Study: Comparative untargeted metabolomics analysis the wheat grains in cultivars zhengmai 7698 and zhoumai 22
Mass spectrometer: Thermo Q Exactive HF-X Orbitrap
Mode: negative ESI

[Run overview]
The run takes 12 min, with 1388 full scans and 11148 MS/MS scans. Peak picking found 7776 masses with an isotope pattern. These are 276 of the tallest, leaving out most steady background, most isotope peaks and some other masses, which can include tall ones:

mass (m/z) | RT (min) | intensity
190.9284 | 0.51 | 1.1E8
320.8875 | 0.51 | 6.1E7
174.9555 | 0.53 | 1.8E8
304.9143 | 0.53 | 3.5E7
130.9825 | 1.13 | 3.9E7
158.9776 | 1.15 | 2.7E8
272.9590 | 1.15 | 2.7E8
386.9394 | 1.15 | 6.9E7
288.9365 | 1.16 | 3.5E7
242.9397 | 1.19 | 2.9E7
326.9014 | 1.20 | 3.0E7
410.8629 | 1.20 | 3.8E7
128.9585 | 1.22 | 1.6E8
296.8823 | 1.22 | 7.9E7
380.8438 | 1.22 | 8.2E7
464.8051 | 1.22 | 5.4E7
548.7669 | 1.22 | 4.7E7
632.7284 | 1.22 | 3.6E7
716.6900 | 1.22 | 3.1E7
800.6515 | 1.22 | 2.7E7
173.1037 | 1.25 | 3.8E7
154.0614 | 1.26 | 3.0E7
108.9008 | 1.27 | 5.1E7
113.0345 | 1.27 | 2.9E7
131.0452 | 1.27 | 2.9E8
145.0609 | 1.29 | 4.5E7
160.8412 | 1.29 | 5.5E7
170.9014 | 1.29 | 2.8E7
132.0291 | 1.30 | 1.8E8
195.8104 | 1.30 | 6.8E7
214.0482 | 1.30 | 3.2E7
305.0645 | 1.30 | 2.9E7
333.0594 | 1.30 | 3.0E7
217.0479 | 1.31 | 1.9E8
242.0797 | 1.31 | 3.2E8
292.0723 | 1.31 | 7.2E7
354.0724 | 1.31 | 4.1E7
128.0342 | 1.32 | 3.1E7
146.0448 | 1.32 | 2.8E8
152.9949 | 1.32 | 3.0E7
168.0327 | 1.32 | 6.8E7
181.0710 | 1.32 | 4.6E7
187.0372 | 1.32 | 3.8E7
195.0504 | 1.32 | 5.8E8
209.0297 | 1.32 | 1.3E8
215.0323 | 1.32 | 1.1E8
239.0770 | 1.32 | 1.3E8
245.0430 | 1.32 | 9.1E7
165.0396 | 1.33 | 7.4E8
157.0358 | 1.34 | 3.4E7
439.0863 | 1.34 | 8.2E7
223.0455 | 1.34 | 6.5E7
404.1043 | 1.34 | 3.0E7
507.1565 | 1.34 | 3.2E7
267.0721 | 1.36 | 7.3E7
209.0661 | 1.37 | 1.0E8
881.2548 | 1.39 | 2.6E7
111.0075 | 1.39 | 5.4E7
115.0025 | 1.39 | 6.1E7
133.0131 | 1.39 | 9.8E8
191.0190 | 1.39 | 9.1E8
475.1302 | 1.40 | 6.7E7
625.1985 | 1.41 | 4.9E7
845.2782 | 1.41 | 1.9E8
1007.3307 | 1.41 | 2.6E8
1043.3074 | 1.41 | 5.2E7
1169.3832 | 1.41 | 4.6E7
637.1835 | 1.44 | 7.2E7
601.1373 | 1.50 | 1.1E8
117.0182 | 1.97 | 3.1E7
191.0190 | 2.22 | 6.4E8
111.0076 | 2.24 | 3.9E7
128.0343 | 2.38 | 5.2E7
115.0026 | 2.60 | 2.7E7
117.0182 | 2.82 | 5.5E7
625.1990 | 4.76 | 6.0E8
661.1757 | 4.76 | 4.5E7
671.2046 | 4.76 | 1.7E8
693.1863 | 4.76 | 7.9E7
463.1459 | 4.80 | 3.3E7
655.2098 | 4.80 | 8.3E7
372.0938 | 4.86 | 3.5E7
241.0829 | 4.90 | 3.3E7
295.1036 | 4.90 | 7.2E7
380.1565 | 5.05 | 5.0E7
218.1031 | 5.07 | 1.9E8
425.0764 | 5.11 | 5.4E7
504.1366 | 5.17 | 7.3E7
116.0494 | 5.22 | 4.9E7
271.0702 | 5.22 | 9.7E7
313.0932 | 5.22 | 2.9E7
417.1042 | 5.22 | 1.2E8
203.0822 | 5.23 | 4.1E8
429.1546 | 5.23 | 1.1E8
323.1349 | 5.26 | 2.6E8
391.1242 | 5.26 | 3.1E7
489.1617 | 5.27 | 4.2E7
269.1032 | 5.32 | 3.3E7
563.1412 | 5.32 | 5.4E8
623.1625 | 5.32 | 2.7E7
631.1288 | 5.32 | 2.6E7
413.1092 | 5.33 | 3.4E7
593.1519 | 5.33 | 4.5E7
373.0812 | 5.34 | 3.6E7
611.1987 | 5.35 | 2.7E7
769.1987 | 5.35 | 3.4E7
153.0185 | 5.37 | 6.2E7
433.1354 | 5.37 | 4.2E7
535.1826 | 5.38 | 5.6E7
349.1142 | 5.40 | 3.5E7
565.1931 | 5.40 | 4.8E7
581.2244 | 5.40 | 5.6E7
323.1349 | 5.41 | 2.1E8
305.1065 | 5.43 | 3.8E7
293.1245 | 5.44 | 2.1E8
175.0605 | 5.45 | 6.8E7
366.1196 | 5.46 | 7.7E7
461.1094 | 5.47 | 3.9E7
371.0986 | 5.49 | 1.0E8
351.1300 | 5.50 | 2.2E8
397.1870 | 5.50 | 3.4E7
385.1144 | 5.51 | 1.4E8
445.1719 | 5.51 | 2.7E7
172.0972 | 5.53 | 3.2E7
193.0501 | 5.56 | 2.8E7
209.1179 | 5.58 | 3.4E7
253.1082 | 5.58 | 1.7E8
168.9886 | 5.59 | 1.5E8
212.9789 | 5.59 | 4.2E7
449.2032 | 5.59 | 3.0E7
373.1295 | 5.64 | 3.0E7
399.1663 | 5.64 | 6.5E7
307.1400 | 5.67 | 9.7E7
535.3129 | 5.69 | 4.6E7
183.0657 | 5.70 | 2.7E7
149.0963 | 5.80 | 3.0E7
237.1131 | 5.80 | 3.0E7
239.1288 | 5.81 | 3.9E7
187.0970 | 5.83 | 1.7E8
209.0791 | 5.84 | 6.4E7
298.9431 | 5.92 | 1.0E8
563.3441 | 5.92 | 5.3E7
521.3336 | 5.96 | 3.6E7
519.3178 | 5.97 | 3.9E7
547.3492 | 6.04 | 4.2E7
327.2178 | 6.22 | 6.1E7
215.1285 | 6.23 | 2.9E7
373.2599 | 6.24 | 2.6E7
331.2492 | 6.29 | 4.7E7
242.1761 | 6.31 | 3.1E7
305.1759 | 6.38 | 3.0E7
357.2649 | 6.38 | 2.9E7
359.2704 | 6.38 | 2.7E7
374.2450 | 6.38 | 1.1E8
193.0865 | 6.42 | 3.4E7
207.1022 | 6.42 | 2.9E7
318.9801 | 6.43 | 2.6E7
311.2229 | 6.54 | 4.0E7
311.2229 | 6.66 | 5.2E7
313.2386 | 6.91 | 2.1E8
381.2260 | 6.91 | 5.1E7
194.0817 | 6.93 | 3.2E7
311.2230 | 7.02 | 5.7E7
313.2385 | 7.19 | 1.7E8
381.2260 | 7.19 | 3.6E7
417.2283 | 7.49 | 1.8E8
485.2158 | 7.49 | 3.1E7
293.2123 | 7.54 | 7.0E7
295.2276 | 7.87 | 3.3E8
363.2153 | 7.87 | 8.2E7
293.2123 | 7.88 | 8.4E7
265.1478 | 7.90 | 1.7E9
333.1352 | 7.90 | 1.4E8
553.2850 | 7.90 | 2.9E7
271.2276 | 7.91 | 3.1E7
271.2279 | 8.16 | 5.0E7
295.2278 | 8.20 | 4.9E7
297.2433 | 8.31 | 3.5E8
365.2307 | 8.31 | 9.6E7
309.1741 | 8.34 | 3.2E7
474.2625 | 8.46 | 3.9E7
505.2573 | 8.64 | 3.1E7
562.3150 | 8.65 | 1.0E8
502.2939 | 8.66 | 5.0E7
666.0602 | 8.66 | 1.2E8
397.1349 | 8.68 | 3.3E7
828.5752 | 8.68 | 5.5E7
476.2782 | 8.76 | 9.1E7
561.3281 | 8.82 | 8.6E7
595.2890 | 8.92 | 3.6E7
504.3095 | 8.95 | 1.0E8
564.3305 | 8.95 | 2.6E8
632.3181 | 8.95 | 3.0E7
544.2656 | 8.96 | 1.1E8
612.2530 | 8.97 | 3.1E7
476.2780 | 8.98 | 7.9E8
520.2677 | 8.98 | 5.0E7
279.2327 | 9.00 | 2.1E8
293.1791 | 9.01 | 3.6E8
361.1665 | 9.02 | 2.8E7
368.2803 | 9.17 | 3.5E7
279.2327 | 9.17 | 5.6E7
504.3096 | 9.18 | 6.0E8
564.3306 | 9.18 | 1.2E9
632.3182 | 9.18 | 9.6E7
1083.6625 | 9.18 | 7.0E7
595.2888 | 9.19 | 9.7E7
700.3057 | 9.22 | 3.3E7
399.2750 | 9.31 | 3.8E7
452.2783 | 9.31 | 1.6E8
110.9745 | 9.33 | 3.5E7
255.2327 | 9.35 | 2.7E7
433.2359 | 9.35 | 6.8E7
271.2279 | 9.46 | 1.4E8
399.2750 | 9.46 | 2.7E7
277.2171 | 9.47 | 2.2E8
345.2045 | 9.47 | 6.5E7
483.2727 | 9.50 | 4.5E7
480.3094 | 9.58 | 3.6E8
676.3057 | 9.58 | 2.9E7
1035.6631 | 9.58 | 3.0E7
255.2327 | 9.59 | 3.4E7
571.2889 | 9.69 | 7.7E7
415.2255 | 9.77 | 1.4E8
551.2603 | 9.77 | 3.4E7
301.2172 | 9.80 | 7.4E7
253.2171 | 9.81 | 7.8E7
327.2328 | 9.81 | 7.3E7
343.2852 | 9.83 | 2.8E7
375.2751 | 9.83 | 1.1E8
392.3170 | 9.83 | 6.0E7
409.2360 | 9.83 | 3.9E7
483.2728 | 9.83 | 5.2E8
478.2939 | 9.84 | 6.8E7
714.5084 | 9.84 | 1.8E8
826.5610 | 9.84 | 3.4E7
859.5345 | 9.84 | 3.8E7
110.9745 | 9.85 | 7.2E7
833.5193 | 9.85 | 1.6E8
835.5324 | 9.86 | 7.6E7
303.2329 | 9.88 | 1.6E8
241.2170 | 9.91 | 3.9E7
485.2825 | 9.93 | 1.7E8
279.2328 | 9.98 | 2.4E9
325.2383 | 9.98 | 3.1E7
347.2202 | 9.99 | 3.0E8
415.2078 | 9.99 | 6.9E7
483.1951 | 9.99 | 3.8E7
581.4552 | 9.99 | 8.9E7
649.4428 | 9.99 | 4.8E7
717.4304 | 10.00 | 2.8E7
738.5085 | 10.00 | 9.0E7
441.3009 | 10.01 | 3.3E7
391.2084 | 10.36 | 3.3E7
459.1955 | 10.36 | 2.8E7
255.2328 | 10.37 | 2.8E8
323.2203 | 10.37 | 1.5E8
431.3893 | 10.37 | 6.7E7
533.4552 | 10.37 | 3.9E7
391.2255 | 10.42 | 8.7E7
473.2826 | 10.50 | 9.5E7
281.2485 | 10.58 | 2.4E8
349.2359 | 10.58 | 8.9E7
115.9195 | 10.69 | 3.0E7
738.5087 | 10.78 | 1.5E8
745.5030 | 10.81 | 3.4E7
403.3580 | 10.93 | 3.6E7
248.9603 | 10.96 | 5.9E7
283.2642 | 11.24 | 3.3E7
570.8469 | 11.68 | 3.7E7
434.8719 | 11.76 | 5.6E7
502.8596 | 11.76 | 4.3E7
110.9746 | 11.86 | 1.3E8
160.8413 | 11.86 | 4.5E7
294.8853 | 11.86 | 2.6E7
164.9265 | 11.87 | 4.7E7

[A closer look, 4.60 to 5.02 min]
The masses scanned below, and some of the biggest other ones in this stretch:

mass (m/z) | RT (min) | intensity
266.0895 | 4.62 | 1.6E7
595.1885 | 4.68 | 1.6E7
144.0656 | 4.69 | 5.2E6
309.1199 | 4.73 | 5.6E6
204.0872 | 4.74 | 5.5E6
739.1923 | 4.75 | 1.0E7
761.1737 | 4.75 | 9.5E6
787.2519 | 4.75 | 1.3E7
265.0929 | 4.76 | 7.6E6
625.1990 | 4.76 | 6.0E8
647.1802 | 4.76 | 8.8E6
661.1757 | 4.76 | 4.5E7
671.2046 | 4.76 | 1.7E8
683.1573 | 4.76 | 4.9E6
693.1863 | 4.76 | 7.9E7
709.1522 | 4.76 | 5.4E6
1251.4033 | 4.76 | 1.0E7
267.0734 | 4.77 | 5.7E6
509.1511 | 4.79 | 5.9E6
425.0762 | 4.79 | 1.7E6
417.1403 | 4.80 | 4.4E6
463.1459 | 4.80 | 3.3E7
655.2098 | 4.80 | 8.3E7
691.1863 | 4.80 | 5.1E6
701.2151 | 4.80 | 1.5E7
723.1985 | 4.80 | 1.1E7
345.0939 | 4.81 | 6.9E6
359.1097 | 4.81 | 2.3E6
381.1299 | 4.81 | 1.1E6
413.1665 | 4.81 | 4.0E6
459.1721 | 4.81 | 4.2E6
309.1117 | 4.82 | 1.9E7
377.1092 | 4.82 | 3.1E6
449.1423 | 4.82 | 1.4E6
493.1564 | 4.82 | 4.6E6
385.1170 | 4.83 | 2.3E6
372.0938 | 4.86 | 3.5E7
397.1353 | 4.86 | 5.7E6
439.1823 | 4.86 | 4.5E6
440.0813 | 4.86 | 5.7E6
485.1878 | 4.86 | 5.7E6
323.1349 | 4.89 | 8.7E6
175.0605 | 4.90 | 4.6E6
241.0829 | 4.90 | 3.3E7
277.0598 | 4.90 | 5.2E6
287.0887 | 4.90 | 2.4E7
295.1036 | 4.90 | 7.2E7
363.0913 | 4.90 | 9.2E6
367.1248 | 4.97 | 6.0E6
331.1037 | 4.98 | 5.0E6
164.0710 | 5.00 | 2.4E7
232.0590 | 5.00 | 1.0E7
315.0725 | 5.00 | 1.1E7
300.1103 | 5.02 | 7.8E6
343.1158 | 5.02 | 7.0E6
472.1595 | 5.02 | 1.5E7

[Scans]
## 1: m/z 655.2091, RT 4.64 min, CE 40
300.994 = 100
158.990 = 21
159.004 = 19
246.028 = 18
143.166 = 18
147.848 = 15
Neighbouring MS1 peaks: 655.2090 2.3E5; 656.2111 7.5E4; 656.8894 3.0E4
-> Ion formula probably C26H39O19-. Another ion of the same compound would help confirm this. Some main peaks are unassigned, so the spectrum may be mixed.

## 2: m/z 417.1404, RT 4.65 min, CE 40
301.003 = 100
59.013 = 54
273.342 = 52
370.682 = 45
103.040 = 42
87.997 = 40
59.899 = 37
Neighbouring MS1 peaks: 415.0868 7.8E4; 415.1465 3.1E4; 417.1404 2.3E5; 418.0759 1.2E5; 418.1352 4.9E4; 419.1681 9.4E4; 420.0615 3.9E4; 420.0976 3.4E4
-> Ion formula probably C18H25O11-. Some main peaks are unassigned, so the spectrum may be mixed.

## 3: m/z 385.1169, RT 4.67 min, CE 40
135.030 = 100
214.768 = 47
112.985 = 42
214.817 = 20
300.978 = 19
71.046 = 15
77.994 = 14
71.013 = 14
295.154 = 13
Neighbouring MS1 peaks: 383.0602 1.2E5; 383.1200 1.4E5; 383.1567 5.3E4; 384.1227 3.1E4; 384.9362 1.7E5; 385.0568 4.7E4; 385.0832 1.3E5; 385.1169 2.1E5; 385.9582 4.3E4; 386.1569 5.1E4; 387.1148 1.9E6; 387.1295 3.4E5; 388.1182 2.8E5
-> Ion formula probably C14H23O12-. What was isolated is the M+2 isotope of that ion. The spectrum may be mixed.

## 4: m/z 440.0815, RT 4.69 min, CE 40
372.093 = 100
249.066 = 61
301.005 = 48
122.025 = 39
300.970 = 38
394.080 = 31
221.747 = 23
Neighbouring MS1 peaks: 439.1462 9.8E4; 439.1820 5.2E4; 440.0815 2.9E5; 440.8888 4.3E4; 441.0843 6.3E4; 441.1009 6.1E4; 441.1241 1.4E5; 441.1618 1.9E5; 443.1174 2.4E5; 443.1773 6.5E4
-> Ion formula probably C16H19NNaO12-. Another ion of the same compound would help confirm this.

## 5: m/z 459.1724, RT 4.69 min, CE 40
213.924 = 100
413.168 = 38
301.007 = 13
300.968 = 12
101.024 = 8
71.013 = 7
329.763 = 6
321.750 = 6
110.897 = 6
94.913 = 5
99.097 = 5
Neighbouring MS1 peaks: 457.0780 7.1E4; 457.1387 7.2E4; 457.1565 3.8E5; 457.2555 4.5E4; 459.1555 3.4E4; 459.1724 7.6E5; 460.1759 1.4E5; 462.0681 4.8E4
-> Ion formula probably C17H31O14-. Some main peaks are unassigned, so the spectrum may be mixed.

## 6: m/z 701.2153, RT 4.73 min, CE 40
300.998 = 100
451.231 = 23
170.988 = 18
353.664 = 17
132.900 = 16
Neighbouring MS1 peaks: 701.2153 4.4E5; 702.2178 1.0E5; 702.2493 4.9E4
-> Comes out with scan 1, and together they fit one molecule, C26H40O19, as [M-H]- there and [M+HCOO]- here. That would make the ion C27H41O21-.

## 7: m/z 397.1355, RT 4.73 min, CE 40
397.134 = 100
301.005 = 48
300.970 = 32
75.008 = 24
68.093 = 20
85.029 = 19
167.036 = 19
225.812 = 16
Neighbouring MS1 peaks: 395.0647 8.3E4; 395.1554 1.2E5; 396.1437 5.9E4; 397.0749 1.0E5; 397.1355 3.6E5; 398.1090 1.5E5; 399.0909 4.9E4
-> Composition C15H25O12-; not identified further. This scan alone may not settle the call.

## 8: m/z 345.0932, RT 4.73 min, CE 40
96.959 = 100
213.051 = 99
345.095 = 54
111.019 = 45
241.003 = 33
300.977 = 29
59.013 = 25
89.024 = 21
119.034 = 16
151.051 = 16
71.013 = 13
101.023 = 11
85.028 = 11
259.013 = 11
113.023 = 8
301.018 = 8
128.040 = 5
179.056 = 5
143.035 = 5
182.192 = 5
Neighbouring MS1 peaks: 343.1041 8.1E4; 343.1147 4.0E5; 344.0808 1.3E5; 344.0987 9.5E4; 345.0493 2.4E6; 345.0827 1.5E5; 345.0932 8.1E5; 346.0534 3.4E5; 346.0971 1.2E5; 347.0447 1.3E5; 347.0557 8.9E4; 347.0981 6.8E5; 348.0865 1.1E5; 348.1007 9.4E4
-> Ion formula probably C13H17N2O9-. This scan alone may not settle the call. The spectrum may be mixed.

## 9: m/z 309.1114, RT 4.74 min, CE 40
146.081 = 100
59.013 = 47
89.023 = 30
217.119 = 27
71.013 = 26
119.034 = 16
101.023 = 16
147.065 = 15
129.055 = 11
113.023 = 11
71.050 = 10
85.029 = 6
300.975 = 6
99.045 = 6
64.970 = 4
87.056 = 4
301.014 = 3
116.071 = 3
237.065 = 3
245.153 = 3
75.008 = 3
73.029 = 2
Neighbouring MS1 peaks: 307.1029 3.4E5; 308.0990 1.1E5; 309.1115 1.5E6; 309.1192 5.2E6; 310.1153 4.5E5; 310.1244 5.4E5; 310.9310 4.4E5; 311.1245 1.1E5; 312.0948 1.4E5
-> No formula scored well. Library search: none. The spectrum may be mixed.

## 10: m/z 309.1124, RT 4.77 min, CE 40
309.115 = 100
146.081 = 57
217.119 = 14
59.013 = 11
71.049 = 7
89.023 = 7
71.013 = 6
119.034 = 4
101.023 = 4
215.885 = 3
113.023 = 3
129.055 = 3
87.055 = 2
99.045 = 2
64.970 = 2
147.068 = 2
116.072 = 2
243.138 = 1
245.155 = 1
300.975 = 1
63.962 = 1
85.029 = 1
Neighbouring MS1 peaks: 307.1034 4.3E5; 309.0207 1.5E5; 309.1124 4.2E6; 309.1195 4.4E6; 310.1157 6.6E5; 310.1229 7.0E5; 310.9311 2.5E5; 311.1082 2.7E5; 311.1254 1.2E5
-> Candidate ion formulas, none certain: C11H21N2O6S- 0.16. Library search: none. The spectrum may be mixed.

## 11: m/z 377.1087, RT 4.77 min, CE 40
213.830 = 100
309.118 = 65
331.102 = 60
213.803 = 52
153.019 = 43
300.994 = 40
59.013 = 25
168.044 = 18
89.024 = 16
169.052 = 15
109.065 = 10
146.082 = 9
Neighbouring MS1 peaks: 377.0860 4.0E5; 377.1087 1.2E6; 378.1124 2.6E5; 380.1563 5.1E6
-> Composition C15H21O11-; not identified further.

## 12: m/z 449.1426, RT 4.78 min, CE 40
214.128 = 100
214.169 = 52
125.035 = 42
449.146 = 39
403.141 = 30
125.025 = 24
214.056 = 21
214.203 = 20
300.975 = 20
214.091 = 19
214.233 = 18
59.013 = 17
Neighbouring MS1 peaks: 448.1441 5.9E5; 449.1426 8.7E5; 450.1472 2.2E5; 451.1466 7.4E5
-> Appears at about the same time as scan 5, and together they fit one molecule, C16H30O12, as [M+HCOO]- there and [M+Cl]- here. That would make the ion C16H30ClO12-.

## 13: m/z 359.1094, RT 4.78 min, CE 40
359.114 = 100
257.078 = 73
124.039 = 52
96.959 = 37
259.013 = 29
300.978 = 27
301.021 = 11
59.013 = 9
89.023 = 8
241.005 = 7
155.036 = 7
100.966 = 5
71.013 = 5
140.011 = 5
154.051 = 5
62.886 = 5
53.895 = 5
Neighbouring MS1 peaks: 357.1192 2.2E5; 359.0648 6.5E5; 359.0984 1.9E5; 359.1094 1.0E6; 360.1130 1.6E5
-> No formula scored well. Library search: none.

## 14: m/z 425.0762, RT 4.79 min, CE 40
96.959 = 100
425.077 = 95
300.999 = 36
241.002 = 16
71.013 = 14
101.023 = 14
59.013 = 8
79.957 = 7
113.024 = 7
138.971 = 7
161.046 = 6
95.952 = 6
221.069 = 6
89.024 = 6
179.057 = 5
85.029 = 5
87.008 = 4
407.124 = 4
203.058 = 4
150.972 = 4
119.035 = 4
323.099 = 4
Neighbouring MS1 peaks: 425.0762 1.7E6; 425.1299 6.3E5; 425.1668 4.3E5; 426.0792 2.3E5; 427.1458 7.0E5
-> No formula scored well. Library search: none.

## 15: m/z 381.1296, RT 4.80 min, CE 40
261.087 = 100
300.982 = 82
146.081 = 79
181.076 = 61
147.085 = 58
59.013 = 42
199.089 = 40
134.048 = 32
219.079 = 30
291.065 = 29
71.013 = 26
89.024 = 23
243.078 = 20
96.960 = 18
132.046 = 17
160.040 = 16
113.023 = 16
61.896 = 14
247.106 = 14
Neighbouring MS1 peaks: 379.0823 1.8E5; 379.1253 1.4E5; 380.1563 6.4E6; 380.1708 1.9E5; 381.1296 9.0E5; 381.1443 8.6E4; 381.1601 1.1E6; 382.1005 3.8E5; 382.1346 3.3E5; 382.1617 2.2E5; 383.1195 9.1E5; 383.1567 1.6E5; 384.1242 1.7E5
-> No formula scored well. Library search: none. The spectrum may be mixed.

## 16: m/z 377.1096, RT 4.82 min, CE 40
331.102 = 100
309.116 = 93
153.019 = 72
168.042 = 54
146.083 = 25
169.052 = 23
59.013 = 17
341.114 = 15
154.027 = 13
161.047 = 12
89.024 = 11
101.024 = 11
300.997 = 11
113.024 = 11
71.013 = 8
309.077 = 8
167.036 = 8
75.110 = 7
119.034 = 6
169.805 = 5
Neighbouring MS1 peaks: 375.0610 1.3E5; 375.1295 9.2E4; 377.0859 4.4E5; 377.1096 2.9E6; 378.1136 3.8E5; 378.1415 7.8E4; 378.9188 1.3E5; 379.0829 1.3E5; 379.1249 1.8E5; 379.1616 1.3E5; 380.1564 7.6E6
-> Composition C15H21O11-; not identified further. Likely class: Organooxygen compounds.
Peak formulas, by exact mass: 331.102 C14H19O9-; 168.042 C8H8O4-•; 154.027 C7H6O4-•; 153.019 C7H5O4-; 119.034 C4H7O4-; 113.024 C5H5O3-; 101.024 C4H5O3-; 89.024 C3H5O3-; 71.013 C3H3O2-; 59.013 C2H3O2-

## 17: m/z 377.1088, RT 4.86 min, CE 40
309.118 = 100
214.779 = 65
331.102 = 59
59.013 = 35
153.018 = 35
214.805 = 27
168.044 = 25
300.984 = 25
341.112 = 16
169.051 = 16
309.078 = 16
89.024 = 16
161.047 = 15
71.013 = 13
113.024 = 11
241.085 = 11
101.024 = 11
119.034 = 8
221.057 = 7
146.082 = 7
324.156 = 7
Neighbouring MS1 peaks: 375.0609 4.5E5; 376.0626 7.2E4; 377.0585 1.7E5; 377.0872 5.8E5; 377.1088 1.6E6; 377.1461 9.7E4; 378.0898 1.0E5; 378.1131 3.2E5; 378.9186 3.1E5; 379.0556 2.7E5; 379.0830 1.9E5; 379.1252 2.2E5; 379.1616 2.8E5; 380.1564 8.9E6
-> Composition C15H21O11-; not identified further.

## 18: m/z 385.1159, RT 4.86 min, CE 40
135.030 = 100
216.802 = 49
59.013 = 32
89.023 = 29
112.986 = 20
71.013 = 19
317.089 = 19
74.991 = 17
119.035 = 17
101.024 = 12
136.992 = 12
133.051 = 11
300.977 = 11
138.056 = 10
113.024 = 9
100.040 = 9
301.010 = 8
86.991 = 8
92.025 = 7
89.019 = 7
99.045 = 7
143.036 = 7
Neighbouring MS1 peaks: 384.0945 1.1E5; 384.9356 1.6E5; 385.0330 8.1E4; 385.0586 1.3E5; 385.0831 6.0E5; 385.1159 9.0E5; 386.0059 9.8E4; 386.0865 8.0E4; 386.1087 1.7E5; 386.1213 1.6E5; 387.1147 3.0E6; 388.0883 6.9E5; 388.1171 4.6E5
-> No formula scored well. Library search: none. The spectrum may be mixed.

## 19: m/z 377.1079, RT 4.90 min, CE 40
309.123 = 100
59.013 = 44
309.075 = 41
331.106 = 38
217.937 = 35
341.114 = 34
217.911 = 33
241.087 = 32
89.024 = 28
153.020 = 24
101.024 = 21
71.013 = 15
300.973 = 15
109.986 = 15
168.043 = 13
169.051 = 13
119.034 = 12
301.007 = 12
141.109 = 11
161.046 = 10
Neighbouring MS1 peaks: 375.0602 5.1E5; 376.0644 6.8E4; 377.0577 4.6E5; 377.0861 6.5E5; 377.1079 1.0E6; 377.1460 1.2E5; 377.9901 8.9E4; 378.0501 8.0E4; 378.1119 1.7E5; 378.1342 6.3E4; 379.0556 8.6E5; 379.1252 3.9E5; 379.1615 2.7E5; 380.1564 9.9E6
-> Composition C15H21O11-; not identified further. This scan alone may not settle the call. Some main peaks are unassigned, so the spectrum may be mixed. The spectrum may be mixed.

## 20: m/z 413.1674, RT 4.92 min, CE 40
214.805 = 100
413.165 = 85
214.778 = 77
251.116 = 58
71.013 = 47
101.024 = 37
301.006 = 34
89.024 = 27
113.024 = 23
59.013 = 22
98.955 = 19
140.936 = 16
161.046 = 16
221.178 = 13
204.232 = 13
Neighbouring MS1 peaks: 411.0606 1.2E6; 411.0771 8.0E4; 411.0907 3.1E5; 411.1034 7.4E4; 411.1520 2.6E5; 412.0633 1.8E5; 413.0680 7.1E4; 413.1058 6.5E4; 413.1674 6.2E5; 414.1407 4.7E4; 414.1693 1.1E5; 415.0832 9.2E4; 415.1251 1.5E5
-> This mass peaks at the same time as that of scan 5, and the two masses fit one molecule, C16H30O12, as [M+HCOO]- there and [M-H]- here. That would make the ion C16H29O12-.

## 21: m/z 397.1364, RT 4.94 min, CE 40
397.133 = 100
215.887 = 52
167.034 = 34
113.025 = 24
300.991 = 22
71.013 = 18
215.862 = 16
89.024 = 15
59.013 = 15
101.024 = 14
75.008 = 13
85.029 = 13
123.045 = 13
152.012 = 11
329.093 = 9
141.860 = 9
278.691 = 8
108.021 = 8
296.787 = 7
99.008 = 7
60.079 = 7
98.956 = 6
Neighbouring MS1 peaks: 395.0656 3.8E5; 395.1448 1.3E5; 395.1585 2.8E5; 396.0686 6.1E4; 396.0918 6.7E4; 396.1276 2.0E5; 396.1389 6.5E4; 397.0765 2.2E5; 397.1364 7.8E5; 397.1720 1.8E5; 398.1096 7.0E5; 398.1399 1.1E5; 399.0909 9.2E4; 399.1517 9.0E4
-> Ion formula probably C15H25O12-. This scan alone may not settle the call.
Peak formulas, by exact mass: 397.133 C15H25O12- (precursor); 167.034 C8H7O4-; 123.045 C7H7O2-; 113.025 C5H5O3-; 108.021 C6H4O2-•; 101.024 C4H5O3-; 99.008 C4H3O3-; 89.024 C3H5O3-; 85.029 C4H5O2-; 75.008 C2H3O3-; 71.013 C3H3O2-; 59.013 C2H3O2-

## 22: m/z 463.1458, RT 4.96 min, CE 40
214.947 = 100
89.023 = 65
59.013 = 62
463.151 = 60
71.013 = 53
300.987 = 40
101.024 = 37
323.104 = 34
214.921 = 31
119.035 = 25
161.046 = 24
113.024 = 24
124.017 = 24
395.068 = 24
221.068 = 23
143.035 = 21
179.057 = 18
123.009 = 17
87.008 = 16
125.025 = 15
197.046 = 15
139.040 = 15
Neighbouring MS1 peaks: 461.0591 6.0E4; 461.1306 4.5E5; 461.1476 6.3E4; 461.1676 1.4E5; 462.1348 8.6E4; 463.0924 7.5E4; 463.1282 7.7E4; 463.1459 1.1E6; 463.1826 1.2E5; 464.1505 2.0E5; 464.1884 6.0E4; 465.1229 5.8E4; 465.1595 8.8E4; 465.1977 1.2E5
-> Losses from the precursor: C12H20O10 to 139.040. No formula scored well. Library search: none.

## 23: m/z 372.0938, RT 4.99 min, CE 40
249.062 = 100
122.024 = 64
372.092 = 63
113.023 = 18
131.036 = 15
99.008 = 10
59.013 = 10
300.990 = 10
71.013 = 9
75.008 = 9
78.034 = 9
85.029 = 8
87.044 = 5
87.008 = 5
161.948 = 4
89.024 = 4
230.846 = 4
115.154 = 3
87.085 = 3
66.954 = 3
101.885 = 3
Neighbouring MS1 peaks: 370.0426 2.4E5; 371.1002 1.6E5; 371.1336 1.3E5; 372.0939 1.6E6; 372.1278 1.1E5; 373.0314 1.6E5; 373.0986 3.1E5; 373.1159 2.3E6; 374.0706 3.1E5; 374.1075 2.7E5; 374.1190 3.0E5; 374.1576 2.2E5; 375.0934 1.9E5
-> Composition C15H18NO10-; not identified further.

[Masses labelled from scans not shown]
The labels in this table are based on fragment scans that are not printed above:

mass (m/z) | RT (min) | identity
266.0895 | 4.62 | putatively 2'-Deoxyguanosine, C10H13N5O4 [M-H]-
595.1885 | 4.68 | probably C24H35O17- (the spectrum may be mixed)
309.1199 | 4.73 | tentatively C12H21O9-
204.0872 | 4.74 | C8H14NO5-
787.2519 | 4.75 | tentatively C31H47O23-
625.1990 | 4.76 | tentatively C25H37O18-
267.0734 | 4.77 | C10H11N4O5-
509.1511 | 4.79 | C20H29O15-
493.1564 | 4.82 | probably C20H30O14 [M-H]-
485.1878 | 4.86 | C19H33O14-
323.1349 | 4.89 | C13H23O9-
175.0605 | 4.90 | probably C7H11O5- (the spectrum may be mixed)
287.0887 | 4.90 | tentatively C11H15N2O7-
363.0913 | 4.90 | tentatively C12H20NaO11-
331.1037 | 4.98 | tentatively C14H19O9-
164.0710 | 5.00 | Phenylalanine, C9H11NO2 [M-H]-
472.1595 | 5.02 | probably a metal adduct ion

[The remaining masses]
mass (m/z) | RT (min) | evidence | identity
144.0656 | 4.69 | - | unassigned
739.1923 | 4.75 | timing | probably [M+CF3COO]- of the molecule that gives 625.1990 (tentatively C25H38O18)
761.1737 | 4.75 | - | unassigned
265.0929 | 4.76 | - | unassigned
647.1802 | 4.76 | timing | probably [M+Na-2H]- of the molecule that gives 625.1990 (tentatively C25H38O18)
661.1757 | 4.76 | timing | probably [M+Cl]- of the molecule that gives 625.1990 (tentatively C25H38O18)
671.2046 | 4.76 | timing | probably [M+HCOO]- of the molecule that gives 625.1990 (tentatively C25H38O18)
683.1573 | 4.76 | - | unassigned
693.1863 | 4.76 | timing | probably [M-H+HCOONa]- of the molecule that gives 625.1990 (tentatively C25H38O18)
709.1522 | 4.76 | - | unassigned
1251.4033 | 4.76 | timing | probably [2M-H]- of the molecule that gives 625.1990 (tentatively C25H38O18)
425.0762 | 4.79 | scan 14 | unassigned
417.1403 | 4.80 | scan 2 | tentatively C18H25O11- (the spectrum may be mixed)
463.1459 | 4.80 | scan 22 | unassigned
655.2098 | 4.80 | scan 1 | tentatively C26H39O19- (the spectrum may be mixed), which with 701.2151, 691.1863 and 723.1985 fits [M-H]- of C26H40O19
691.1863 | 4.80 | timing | probably [M+Cl]- of the molecule that gives 655.2098 (tentatively C26H40O19)
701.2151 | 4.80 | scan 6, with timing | probably [M+HCOO]- of the molecule that gives 655.2098 (tentatively C26H40O19)
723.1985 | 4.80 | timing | probably [M-H+HCOONa]- of the molecule that gives 655.2098 (tentatively C26H40O19)
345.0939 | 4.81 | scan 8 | tentatively C13H17N2O9- (the spectrum may be mixed)
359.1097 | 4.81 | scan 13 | unassigned
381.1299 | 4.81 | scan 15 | unassigned
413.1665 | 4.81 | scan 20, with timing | probably [M-H]- of the molecule that gives 459.1721 (tentatively C16H30O12)
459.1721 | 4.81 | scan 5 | tentatively C17H31O14- (the spectrum may be mixed), which with 413.1665 and 449.1423 fits [M+HCOO]- of C16H30O12
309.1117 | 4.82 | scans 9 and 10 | unassigned
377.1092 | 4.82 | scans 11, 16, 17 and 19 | probably C15H21O11-
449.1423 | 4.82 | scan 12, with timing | probably [M+Cl]- of the molecule that gives 459.1721 (tentatively C16H30O12)
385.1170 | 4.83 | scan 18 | unassigned
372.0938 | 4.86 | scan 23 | probably C15H18NO10-
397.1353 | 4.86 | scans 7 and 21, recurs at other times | probably C15H25O12- (perhaps background, or a peak's tail)
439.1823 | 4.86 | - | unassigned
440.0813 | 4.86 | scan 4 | tentatively C16H19NNaO12-
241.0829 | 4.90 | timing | probably [M-H]- of the molecule that gives 287.0887 (tentatively C10H14N2O5)
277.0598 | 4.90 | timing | probably [M+Cl]- of the molecule that gives 287.0887 (tentatively C10H14N2O5)
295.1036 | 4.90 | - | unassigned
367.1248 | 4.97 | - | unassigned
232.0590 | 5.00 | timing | probably [M-H+HCOONa]- of the molecule that gives 164.0710 (Phenylalanine)
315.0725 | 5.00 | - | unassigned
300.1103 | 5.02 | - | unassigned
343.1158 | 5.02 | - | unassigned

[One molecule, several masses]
- At 4.76 min, 7 masses probably come from one molecule, C25H38O18: 625.1990 [M-H]-, 671.2046 [M+HCOO]-, 661.1757 [M+Cl]-, 647.1802 [M+Na-2H]-, 693.1863 [M-H+HCOONa]-, 739.1923 [M+CF3COO]- and 1251.4033 [2M-H]-.
- At 4.80 min, 4 masses probably come from one molecule, C26H40O19: 655.2098 [M-H]-, 701.2151 [M+HCOO]-, 691.1863 [M+Cl]- and 723.1985 [M-H+HCOONa]-.
- At 4.81 min, 3 masses probably come from one molecule, C16H30O12: 459.1721 [M+HCOO]-, 413.1665 [M-H]- and 449.1423 [M+Cl]-.
- At 4.90 min, 3 masses probably come from one molecule, C10H14N2O5: 287.0887 [M+HCOO]-, 241.0829 [M-H]- and 277.0598 [M+Cl]-.
- At 5.00 min, 2 masses probably come from one molecule, Phenylalanine (C9H11NO2): 164.0710 [M-H]- and 232.0590 [M-H+HCOONa]-.